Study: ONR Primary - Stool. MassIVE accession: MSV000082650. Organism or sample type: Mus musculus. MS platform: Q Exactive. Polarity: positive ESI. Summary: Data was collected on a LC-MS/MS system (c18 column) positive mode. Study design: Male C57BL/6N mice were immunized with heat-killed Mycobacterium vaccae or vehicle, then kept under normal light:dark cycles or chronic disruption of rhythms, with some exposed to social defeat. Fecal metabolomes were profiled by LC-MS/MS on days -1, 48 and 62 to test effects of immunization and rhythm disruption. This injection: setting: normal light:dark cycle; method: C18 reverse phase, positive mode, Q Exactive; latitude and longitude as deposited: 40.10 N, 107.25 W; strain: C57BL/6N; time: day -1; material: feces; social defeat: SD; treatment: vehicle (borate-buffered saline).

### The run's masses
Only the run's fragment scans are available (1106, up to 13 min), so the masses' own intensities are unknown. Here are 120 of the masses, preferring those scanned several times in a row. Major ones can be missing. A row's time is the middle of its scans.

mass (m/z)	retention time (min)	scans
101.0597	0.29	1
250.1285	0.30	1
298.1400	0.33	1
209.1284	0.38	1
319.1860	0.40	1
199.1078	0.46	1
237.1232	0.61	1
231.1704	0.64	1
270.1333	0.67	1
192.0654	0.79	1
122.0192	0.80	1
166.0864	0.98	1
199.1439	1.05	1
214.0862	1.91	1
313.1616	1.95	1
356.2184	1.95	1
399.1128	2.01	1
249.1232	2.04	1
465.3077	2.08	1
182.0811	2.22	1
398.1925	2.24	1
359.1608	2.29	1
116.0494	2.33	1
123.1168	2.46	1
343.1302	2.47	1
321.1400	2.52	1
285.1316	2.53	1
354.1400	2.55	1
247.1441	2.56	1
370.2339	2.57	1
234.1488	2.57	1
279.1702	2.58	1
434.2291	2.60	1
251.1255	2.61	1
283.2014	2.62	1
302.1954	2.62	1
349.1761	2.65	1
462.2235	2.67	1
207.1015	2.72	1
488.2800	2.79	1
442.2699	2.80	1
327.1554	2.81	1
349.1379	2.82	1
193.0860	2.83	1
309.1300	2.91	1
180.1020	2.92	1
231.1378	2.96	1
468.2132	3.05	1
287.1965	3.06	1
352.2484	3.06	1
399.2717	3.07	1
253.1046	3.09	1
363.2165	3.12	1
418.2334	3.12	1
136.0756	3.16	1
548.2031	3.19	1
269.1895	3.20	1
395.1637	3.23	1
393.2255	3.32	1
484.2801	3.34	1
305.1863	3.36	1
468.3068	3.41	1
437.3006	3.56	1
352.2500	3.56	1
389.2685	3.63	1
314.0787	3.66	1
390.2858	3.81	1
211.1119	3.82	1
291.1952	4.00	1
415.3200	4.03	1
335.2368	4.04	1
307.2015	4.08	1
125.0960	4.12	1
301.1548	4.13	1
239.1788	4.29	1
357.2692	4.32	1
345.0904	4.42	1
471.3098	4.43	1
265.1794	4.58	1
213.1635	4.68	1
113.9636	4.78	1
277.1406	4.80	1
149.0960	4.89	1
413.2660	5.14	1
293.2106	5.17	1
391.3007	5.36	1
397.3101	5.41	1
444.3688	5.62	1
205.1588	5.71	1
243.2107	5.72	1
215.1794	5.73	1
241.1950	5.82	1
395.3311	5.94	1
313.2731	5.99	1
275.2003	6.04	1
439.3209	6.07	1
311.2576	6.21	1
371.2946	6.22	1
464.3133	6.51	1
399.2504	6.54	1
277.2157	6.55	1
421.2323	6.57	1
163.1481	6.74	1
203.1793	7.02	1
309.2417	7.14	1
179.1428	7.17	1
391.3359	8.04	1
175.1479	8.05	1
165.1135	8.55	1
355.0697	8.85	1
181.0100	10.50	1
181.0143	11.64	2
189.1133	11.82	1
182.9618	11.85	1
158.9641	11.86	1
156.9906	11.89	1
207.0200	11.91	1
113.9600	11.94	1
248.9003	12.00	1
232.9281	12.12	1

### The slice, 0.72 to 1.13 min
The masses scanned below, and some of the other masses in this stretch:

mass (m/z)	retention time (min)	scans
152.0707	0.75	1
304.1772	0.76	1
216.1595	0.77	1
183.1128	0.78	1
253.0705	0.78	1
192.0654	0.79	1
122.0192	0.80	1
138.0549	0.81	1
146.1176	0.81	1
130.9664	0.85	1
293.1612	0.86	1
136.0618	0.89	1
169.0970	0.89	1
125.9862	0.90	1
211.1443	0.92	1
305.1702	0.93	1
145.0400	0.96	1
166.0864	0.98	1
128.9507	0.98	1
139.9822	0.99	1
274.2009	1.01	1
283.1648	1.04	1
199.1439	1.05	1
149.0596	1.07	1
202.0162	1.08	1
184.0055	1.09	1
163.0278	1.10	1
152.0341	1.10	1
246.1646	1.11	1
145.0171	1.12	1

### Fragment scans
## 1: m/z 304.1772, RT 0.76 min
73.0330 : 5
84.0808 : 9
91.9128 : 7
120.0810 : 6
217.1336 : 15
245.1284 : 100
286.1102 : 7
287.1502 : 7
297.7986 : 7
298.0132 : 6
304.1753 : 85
Ion C15H22N5O2+, likely [M+H]+ of C15H21N5O2; structure open.
Candidates for C15H21N5O2 [M+H]+, with the chance of each: N=C(N)NCCCC1NC(=O)C(Cc2ccccc2)NC1=O: 35% | not listed: 65%
Peaks: 304.1753 = C15H22N5O2+ precursor | 287.1502 = C15H19N4O2+ (NH3 lost) | 245.1284 = C14H17N2O2+ (CH5N3 lost) | 217.1336 = C13H17N2O+ (C2H5N3O lost) | 120.0810 = C8H10N+ | 84.0808 = C5H10N+

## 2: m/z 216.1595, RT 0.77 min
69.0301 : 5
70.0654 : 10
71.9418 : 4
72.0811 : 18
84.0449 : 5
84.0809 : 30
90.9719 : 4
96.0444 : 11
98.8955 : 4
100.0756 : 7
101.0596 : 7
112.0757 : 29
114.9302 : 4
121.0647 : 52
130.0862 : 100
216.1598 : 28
The ion is C11H22NO3+.
Peaks: 216.1598 = C11H22NO3+ precursor | 130.0862 = C6H12NO2+ (C5H10O lost) | 121.0647 = C8H9O+ | 112.0757 = C6H10NO+ | 101.0596 = C5H9O2+ | 100.0756 = C5H10NO+ | 96.0444 = C5H6NO+ | 84.0809 = C5H10N+ | 84.0449 = C4H6NO+ | 72.0811 = C4H10N+ | 70.0654 = C4H8N+

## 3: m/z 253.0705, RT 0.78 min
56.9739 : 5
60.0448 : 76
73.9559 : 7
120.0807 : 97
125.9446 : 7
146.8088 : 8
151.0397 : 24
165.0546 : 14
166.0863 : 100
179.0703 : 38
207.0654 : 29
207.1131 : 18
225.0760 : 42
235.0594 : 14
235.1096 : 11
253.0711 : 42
Losses from the precursor: H2O to 235.0594, CO to 225.0760, CH2O2 to 207.0654, C2H2O3 to 179.0703. Fragments with one fitting formula: 60.0448 C2H6NO+.

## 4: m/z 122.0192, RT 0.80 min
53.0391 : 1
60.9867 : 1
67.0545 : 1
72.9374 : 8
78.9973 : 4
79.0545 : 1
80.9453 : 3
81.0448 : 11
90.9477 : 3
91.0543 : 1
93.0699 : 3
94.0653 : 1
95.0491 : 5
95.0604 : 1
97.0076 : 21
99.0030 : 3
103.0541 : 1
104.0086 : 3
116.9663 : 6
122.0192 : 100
Losses from the precursor: H2O to 104.0086.

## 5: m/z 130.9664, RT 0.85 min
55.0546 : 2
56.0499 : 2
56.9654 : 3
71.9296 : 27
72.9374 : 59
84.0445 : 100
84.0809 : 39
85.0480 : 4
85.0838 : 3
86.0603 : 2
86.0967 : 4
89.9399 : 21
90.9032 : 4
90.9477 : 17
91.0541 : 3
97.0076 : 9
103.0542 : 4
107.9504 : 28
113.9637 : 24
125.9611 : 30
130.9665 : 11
Likely inorganic or metal-containing ion.

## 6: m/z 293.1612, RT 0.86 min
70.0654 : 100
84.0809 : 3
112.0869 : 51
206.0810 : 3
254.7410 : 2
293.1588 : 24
Best ion formula, uncertain: C14H21N4O3+.
Peaks: 293.1588 = C14H21N4O3+ precursor | 112.0869 = C5H10N3+ | 70.0654 = C4H8N+

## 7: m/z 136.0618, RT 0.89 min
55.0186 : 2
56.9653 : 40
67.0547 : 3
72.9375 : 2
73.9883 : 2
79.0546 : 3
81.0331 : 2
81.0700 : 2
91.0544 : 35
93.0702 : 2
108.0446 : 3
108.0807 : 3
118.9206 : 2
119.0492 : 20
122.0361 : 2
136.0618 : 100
Best ion formula, uncertain: C5H6N5+.

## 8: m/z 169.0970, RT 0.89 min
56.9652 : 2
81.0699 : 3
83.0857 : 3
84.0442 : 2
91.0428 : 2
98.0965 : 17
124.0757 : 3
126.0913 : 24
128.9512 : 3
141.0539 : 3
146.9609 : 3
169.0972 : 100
[M+H]+ of C8H12N2O2; best candidate, uncertain: Hexamethylene diisocyanate, O=C=NCCCCCCN=C=O.
Candidates for C8H12N2O2 [M+H]+, with the chance of each: Hexamethylene diisocyanate, O=C=NCCCCCCN=C=O: 56% | 1,3-diazaspiro[4.5]decane-2,4-dione, O=C1NC(=O)C2(CCCCC2)N1: 6% | 5,5-diethylpyrimidine-2,4-dione, CCC1(CC)C=NC(=O)NC1=O: 3% | not listed: 35%
Peaks: 169.0972 = C8H13N2O2+ precursor | 126.0913 = C7H12NO+ (HNCO lost) | 124.0757 = C7H10NO+ (CH3NO lost) | 98.0965 = C6H12N+ (C2HNO2 lost) | 84.0442 = C4H6NO+ (C4H7NO lost) | 83.0857 = C6H11+ (C2H2N2O2 lost) | 81.0699 = C6H9+ (C2H4N2O2 lost)

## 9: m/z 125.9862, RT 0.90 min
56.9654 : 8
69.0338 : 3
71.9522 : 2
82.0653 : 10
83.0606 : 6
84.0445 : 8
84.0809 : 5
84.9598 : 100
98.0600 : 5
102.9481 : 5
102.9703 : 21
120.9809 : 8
Reads as calcium adduct ion (CaC3H4NO2+).

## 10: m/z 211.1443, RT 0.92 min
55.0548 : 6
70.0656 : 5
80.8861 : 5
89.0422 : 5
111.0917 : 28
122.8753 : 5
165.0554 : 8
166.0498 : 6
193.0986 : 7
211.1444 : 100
Best ion formula, uncertain: C11H19N2O2+.
Peaks: 211.1444 = C11H19N2O2+ precursor | 111.0917 = C6H11N2+ | 70.0656 = C4H8N+ | 55.0548 = C4H7+

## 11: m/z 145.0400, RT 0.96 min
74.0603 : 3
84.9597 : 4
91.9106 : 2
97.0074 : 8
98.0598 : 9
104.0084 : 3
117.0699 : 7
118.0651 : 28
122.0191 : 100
No annotation.

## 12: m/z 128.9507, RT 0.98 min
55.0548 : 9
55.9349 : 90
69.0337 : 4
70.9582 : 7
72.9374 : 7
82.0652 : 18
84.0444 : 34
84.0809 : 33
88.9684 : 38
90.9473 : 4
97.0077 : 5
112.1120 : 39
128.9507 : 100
Likely inorganic or metal-containing ion.

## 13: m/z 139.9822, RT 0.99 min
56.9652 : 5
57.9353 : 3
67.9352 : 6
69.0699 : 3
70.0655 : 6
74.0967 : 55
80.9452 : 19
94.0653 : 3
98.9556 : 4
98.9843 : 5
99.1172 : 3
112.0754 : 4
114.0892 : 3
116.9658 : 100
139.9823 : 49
Likely inorganic or metal-containing ion.

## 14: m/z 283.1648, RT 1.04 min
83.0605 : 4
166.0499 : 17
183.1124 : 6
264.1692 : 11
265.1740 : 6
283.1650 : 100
Best ion formula, uncertain: C14H23N2O4+. Another ion of the same compound would help confirm this.
Peaks: 283.1650 = C14H23N2O4+ precursor | 183.1124 = C9H15N2O2+ | 166.0499 = C8H8NO3+ | 83.0605 = C4H7N2+

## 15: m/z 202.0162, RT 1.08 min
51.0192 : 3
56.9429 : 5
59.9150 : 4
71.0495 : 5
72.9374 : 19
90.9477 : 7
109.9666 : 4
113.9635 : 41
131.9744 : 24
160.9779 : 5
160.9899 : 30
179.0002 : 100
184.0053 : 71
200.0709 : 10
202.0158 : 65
Reads as iron adduct ion (FeC6H12NO3+).

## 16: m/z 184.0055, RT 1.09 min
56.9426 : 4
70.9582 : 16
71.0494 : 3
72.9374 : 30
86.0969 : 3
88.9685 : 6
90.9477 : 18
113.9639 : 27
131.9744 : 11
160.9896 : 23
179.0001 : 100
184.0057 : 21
Likely inorganic or metal-containing ion.

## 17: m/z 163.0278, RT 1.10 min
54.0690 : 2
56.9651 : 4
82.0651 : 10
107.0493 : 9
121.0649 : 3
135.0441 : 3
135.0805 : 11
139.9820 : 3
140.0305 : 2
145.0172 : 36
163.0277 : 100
Losses from the precursor: H2O to 145.0172. Fragments with one fitting formula: 82.0651 C5H8N+.

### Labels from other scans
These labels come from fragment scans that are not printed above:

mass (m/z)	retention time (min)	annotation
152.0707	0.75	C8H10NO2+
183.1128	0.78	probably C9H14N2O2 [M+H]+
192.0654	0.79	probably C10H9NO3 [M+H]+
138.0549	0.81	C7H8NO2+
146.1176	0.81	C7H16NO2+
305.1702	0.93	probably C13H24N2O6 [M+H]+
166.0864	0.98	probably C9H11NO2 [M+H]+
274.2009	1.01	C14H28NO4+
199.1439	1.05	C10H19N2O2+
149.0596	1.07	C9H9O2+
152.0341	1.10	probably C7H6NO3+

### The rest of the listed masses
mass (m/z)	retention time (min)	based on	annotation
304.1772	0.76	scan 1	probably C15H21N5O2 [M+H]+
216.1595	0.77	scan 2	C11H22NO3+
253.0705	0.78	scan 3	unknown
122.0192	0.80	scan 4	unknown
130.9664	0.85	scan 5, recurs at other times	probably an inorganic or metal-containing ion (perhaps background, or a peak's tail)
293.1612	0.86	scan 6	tentatively C14H21N4O3+
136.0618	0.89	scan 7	tentatively C5H6N5+
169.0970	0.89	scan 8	tentatively Hexamethylene diisocyanate, C8H12N2O2 [M+H]+, usually a lab contaminant
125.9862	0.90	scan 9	probably a calcium adduct ion
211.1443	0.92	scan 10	tentatively C11H19N2O2+
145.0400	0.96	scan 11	unknown
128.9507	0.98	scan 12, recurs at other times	probably an inorganic or metal-containing ion (perhaps background, or a peak's tail)
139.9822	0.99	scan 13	probably an inorganic or metal-containing ion
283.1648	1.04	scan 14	tentatively C14H23N2O4+
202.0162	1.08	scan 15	probably an iron adduct ion
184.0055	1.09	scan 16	probably an inorganic or metal-containing ion
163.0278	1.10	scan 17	unknown
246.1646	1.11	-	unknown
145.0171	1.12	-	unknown